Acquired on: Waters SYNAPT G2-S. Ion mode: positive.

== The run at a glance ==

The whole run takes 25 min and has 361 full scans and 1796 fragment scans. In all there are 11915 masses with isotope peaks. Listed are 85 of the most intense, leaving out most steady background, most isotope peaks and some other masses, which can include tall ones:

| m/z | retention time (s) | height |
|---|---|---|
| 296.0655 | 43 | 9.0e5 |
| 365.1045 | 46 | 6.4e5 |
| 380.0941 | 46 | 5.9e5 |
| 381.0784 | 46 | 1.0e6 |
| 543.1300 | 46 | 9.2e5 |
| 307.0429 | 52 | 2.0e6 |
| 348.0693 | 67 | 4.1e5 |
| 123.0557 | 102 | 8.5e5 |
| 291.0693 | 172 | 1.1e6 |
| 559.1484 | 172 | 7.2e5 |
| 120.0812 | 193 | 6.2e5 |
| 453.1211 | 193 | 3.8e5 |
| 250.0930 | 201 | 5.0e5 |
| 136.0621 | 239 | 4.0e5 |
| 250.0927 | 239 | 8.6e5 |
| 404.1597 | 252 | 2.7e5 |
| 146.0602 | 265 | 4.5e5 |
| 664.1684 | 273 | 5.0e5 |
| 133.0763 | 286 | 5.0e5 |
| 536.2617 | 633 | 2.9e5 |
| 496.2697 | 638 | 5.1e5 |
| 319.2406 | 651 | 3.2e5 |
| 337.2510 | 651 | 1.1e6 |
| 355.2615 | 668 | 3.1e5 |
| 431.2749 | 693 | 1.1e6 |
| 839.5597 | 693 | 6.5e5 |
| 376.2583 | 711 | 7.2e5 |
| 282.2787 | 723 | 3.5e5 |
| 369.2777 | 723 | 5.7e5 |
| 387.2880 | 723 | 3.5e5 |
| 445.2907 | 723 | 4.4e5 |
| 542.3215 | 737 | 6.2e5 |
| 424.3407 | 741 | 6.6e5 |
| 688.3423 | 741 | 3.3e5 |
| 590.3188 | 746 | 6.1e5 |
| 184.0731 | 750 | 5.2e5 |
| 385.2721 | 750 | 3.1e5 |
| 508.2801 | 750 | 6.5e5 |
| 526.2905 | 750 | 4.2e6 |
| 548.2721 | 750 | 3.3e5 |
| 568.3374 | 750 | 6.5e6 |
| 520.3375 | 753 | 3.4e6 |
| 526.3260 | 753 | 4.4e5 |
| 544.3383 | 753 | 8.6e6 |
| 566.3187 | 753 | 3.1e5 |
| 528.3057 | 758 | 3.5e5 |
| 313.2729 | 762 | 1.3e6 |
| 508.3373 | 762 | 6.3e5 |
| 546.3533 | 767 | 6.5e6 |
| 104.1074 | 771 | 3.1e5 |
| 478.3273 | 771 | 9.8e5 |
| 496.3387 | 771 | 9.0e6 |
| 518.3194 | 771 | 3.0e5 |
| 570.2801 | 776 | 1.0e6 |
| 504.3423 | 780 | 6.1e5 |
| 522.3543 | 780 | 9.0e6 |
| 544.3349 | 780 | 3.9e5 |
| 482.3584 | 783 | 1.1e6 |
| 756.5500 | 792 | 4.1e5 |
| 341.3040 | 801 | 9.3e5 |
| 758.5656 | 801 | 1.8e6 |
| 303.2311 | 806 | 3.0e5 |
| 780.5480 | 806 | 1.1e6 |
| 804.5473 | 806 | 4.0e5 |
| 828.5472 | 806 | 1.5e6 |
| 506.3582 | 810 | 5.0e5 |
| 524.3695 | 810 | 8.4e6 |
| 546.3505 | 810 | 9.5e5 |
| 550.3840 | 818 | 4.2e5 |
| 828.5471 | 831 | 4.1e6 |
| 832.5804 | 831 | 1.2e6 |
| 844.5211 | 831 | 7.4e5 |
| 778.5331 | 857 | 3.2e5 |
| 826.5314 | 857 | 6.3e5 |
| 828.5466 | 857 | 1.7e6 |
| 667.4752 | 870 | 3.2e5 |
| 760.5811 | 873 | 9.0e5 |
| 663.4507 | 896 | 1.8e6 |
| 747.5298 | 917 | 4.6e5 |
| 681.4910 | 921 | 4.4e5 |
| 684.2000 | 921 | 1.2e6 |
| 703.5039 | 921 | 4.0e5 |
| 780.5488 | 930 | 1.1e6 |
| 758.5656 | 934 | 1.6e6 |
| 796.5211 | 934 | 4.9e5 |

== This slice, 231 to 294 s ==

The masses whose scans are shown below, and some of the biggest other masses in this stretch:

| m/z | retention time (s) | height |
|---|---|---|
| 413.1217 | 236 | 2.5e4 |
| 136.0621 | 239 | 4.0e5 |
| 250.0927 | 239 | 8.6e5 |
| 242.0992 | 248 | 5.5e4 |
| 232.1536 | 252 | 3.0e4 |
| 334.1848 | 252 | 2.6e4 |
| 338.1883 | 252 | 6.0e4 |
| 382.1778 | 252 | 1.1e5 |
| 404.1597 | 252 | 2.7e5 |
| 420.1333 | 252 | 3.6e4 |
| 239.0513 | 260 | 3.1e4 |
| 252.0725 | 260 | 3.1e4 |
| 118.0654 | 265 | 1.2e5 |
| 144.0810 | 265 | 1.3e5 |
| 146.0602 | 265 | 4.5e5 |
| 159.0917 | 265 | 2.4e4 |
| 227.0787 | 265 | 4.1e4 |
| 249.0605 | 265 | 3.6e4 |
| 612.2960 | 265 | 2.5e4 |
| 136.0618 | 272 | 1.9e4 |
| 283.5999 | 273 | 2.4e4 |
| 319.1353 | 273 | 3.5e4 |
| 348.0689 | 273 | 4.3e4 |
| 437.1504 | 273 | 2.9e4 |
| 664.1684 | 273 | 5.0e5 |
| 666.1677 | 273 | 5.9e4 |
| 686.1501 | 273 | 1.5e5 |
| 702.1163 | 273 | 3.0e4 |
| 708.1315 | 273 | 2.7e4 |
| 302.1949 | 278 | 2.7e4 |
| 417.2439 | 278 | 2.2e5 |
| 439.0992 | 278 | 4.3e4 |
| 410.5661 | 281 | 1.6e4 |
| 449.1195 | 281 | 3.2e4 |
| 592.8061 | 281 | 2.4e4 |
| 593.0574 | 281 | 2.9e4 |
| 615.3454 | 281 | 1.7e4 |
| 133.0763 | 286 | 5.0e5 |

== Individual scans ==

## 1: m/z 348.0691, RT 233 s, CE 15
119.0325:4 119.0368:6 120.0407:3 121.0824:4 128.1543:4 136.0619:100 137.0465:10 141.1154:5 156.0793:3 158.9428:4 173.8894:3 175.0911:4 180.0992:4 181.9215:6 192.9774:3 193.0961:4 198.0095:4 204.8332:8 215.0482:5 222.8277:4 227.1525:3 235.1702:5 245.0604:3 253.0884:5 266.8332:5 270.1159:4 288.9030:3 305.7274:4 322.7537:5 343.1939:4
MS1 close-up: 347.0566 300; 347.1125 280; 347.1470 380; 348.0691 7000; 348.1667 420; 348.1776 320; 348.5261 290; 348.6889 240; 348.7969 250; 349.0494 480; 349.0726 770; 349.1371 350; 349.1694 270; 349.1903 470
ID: Ion formula C10H15N5O7P+; adduct and structure open. Confidence 0.98.
Peak formulas, by exact mass:
  136.0619 = C5H6N5+
  137.0465 = C5H5N4O+
Possible structures for C10H14N5O7P [M+H]+ (probability):
  2'-Adenylic acid, Nc1ncnc2c1ncn2C1OC(CO)C(O)C1OP(=O)(O)O: 7%
  adenosine 5'-monophosphate, Nc1ncnc2c1ncn2C1OC(COP(=O)(O)O)C(O)C1O: 6%
  3'-AMP, Nc1ncnc2c1ncn2C1OC(CO)C(OP(=O)(O)O)C1O: 4%
  not listed: 83%

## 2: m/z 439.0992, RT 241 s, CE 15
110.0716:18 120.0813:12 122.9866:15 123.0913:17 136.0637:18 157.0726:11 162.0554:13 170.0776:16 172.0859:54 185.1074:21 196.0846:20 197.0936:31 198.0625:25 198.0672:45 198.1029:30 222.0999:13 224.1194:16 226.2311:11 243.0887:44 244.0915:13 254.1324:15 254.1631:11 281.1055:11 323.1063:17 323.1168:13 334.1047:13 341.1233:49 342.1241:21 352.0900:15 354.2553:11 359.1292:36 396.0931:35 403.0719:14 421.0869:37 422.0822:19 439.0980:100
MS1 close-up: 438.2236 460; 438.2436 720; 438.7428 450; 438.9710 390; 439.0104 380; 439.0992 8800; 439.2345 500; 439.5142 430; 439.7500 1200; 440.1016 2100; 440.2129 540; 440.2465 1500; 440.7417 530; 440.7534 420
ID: Small ions: 123.0913 C7H11N2+, 120.0813 C8H10N+, 110.0716 C5H8N3+. Often a marker: 120.0813 (phenylalanine immonium), 110.0716 (histidine immonium); isomers are possible. Formula: undetermined. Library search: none. The spectrum may be mixed.

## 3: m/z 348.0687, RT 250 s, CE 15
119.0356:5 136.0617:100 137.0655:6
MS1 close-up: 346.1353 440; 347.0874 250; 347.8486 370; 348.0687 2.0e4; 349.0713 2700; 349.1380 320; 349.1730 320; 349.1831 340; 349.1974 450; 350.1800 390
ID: Likely adenosine 5'-monophosphate, Nc1ncnc2c1ncn2C1OC(COP(=O)(O)O)C(O)C1O or a close isomer (C10H14N5O7P, [M+H]+). Confidence 0.84.
Peak formulas, by exact mass:
  119.0356 = C5H3N4+
Possible structures for C10H14N5O7P [M+H]+ (probability):
  adenosine 5'-monophosphate, Nc1ncnc2c1ncn2C1OC(COP(=O)(O)O)C(O)C1O: 28%
  3'-AMP, Nc1ncnc2c1ncn2C1OC(CO)C(OP(=O)(O)O)C1O: 5%
  2'-Adenylic acid, Nc1ncnc2c1ncn2C1OC(CO)C(O)C1OP(=O)(O)O: 4%
  not listed: 63%

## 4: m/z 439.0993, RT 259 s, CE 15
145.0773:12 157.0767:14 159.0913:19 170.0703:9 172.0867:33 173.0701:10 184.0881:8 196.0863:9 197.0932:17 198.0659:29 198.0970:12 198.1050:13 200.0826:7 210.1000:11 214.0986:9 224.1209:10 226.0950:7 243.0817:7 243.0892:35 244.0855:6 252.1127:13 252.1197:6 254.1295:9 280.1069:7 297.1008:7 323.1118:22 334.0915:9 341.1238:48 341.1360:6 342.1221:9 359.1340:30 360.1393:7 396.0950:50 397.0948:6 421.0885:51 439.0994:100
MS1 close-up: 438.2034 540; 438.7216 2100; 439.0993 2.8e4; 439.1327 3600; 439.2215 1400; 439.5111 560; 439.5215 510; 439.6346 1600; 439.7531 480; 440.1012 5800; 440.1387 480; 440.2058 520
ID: Neutral losses: HNCO to 396.0950, H3PO4 to 341.1238. Small ions: 172.0867 C10H10N3+, 159.0913 C10H11N2+, 157.0767 C10H9N2+. Often a marker: 159.0913 (tryptophan immonium); isomers are possible. Formula: undetermined. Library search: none.

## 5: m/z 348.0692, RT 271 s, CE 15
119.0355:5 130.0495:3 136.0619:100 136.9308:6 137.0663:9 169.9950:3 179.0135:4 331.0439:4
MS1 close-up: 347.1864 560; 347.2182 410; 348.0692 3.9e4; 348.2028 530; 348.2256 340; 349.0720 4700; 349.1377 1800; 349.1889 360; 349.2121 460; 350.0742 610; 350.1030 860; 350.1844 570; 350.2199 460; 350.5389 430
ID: Likely adenosine 5'-monophosphate, Nc1ncnc2c1ncn2C1OC(COP(=O)(O)O)C(O)C1O or a close isomer (C10H14N5O7P, [M+H]+). Confidence 0.80.
Peak formulas, by exact mass:
  119.0355 = C5H3N4+
  136.0619 = C5H6N5+
  331.0439 = C10H12N4O7P+ loss of NH3
Possible structures for C10H14N5O7P [M+H]+ (probability):
  adenosine 5'-monophosphate, Nc1ncnc2c1ncn2C1OC(COP(=O)(O)O)C(O)C1O: 27%
  3'-AMP, Nc1ncnc2c1ncn2C1OC(CO)C(OP(=O)(O)O)C1O: 5%
  2'-Adenylic acid, Nc1ncnc2c1ncn2C1OC(CO)C(O)C1OP(=O)(O)O: 4%
  not listed: 64%

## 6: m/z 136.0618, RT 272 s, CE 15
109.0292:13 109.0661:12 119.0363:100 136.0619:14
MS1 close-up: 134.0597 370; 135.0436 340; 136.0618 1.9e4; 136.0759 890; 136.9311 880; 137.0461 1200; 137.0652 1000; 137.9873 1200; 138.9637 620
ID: Ion formula C5H6N5+; adduct and structure open. This scan alone may not settle the call. Confidence 0.98.
Peak formulas, by exact mass:
  119.0363 = C5H3N4+ loss of NH3
  136.0619 = precursor

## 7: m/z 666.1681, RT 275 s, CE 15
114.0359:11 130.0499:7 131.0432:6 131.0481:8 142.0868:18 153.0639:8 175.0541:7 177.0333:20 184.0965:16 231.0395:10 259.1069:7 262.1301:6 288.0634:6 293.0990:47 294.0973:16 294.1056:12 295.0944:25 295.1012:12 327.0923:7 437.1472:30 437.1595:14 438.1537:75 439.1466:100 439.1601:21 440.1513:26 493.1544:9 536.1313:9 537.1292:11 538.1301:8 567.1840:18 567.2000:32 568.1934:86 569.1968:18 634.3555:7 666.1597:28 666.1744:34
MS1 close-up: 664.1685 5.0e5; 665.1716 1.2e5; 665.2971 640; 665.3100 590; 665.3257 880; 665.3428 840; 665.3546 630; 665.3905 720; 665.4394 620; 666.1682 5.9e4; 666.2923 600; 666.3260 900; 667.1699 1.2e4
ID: Neutral losses: H3PO4 to 568.1934, C5H7NO3 to 537.1292. Small ions: 142.0868 C7H12NO2+, 130.0499 C5H8NO3+. Formula: undetermined. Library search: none.

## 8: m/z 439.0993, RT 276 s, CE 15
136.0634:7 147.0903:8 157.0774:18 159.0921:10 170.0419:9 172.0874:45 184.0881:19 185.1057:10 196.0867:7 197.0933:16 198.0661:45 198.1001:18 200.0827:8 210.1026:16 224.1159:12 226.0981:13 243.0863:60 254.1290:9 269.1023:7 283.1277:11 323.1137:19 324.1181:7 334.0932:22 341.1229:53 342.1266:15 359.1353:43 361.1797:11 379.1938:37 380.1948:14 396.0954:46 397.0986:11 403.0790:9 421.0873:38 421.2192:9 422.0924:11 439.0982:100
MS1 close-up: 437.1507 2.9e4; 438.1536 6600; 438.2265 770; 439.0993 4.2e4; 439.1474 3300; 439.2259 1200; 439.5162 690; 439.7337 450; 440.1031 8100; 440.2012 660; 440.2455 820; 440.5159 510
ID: Neutral losses: HNCO to 396.0954, HPO3 to 359.1353. Candidate ion formulas, none certain: C17H20N4O8P+ 0.65. Under C17H20N4O8P+: peaks explained: 396.0954 C16H19N3O7P+, 359.1353 C17H19N4O5+, 254.1290 C15H16N3O+, 226.0981 C13H12N3O+, 210.1026 C13H12N3+, 200.0827 C11H10N3O+, 198.0661 C11H8N3O+, 196.0867 C12H10N3+, 172.0874 C10H10N3+, 159.0921 C10H11N2+. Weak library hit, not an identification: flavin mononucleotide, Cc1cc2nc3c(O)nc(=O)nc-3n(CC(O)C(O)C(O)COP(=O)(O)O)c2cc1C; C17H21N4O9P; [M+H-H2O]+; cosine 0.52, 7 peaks.

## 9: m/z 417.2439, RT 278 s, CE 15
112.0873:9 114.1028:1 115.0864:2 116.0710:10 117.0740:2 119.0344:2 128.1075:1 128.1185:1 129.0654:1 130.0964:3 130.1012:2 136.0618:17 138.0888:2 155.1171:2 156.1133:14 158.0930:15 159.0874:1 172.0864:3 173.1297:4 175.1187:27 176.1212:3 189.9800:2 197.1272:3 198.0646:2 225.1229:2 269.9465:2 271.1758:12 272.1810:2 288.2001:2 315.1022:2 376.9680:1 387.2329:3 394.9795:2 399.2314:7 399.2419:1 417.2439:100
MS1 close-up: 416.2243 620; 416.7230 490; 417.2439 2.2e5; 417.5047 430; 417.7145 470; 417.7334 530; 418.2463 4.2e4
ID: Small ions: 156.1133 C7H14N3O+, 129.0654 C5H9N2O2+, 116.0710 C5H10NO2+, 115.0864 C5H11N2O+, 112.0873 C5H10N3+. Candidate ion formulas, none certain: C17H33N6O6+ 0.27. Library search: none.

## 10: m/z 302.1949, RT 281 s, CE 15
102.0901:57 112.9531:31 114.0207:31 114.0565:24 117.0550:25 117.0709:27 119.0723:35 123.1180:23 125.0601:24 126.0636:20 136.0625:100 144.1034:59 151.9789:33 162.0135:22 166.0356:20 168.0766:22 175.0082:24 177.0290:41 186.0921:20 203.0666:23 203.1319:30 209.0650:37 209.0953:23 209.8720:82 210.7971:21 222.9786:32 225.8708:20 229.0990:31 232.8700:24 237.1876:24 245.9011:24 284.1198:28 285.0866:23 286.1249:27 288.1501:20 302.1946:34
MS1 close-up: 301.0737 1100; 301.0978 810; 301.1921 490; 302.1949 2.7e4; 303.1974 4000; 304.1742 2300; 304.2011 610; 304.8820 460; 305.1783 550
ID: Small ions: 125.0601 C7H9O2+, 117.0709 C9H9+, 117.0550 C5H9O3+. Formula: undetermined. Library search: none.

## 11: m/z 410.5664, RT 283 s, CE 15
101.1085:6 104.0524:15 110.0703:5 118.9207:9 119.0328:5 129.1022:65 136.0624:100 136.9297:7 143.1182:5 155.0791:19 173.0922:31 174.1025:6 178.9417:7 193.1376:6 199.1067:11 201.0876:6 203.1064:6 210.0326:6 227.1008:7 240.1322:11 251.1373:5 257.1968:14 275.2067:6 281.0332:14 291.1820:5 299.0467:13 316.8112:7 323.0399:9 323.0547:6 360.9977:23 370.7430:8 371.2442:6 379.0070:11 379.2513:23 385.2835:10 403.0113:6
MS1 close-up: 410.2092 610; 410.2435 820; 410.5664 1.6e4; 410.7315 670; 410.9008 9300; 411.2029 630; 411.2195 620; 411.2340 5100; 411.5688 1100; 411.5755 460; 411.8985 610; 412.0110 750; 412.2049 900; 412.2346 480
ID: Reads as multiply charged ion. This ion alone may not settle the call. Confidence 0.90. The spectrum may be mixed.

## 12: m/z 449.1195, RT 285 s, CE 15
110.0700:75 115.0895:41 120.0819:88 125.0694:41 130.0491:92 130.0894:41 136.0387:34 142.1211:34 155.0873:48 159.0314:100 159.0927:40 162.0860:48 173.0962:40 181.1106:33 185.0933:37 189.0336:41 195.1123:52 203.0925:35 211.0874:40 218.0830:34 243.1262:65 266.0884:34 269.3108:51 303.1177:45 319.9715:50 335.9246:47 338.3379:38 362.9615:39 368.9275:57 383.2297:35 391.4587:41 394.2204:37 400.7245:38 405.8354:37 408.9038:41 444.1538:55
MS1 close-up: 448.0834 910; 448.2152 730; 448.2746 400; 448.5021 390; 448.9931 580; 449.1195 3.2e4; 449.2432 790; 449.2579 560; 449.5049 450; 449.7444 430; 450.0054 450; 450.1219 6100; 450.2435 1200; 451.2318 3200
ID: Likely formula C16H22N6O6S ([M+Na]+, ion C16H22N6NaO6S+). This ion alone may not settle the call. Confidence 0.91.
Peak formulas, by exact mass:
  110.0700 = C3H9N3Na+
  120.0819 = C8H10N+
  125.0694 = C4H10N2NaO+
  155.0873 = C7H16NaS+
  159.0927 = C10H11N2+
  173.0962 = C12H13O+
  181.1106 = C10H15NO2+•
  218.0830 = C7H17NNaO3S+
  266.0884 = C10H12N5O4+
  303.1177 = C11H16N6NaO3+

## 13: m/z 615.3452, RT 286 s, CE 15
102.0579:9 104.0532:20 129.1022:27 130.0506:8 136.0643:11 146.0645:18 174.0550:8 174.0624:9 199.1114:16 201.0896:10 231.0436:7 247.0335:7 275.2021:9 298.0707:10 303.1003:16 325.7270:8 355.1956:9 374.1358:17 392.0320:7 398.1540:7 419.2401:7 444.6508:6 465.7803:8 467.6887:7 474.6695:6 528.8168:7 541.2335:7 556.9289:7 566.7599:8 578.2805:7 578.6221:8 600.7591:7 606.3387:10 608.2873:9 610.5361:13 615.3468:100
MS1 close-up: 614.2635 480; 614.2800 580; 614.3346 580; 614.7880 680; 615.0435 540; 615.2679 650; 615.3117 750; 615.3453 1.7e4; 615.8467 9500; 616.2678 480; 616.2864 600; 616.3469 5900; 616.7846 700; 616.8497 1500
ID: Small ions: 130.0506 C5H8NO3+. Formula: undetermined. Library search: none. The spectrum may be mixed.

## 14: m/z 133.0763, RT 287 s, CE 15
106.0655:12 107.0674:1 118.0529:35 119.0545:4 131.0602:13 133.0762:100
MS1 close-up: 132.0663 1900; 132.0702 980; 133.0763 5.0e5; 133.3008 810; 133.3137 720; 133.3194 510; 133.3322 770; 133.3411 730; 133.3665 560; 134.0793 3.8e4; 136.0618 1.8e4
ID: [M+H]+ of C8H8N2; a weak lead is 5-Methylbenzimidazole, Cc1ccc2nc[nH]c2c1 or something close to it. Confidence 0.50.
Peak formulas, by exact mass:
  106.0655 = C7H8N+ loss of HCN
  118.0529 = C7H6N2+•
  133.0762 = precursor
Possible structures for C8H8N2 [M+H]+ (probability):
  5-Methylbenzimidazole, Cc1ccc2nc[nH]c2c1: 41%
  4-methyl-1H-benzimidazole, Cc1cccc2[nH]cnc12: 8%
  not listed: 51%

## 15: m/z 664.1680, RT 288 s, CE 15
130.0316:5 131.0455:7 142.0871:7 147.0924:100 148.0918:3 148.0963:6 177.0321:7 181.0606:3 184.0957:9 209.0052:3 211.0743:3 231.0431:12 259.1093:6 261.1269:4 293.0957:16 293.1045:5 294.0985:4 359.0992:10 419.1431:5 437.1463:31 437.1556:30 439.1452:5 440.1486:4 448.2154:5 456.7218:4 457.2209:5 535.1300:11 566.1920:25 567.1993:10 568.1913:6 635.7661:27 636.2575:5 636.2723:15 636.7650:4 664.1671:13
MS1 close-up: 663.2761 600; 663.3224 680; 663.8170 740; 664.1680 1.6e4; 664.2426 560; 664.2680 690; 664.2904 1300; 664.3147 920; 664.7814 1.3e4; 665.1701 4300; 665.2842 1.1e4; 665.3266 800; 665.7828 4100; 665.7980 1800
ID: Small ions: 147.0924 C9H11N2+, 142.0871 C7H12NO2+. Formula: undetermined. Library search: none. The spectrum may be mixed.

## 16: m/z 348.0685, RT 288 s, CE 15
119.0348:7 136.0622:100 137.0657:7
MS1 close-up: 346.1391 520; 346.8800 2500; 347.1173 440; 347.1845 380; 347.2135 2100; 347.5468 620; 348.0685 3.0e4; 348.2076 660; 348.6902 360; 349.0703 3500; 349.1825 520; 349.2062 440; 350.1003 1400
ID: Likely adenosine 5'-monophosphate, Nc1ncnc2c1ncn2C1OC(COP(=O)(O)O)C(O)C1O or a close isomer (C10H14N5O7P, [M+H]+). Confidence 0.84.
Peak formulas, by exact mass:
  136.0622 = C5H6N5+
Possible structures for C10H14N5O7P [M+H]+ (probability):
  adenosine 5'-monophosphate, Nc1ncnc2c1ncn2C1OC(COP(=O)(O)O)C(O)C1O: 28%
  3'-AMP, Nc1ncnc2c1ncn2C1OC(CO)C(OP(=O)(O)O)C1O: 5%
  2'-Adenylic acid, Nc1ncnc2c1ncn2C1OC(CO)C(O)C1OP(=O)(O)O: 4%
  not listed: 63%

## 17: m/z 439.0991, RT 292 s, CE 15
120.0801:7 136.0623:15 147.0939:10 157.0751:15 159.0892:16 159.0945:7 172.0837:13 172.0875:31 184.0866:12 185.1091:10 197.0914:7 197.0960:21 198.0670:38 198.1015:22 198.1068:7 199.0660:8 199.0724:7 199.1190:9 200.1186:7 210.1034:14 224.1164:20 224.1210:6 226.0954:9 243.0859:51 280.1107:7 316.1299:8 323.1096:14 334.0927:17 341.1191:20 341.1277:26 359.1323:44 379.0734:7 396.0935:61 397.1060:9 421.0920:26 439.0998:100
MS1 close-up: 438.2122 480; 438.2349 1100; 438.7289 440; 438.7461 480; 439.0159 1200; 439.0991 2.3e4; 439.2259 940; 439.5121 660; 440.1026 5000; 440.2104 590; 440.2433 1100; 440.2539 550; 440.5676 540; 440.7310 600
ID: Likely formula C17H19N4O8P ([M+H]+, ion C17H20N4O8P+).

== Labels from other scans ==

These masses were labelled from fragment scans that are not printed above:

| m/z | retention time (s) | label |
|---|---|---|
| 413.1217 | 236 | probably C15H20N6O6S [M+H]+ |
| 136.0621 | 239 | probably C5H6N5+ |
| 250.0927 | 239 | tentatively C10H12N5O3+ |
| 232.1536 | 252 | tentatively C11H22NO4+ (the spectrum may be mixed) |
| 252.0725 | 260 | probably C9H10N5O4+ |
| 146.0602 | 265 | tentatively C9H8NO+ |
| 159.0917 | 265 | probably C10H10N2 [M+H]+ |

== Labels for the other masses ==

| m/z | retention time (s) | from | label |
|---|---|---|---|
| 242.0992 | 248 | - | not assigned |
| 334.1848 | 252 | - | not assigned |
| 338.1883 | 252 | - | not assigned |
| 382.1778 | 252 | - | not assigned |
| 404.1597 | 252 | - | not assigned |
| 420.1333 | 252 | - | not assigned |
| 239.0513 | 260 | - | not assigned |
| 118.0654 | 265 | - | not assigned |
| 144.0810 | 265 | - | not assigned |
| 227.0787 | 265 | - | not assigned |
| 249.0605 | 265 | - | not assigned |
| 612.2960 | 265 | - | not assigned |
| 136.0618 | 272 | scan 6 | probably C5H6N5+ |
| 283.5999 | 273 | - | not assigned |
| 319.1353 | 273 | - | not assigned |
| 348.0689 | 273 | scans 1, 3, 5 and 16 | likely adenosine 5'-monophosphate or an isomer, C10H14N5O7P [M+H]+ |
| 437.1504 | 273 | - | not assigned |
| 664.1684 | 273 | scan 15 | not assigned |
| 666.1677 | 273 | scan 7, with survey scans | probably an isotope peak of 664.1684 |
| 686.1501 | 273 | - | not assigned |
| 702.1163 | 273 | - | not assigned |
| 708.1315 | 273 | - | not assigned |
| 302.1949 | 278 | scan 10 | not assigned |
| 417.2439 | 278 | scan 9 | not assigned |
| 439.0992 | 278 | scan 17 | probably C17H19N4O8P [M+H]+ |
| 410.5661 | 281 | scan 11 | probably a multiply charged ion |
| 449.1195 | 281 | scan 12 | probably C16H22N6O6S [M+Na]+ |
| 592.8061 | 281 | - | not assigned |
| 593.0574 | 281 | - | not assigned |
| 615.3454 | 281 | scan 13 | not assigned |
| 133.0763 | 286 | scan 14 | tentatively 5-Methylbenzimidazole or an isomer, C8H8N2 [M+H]+ |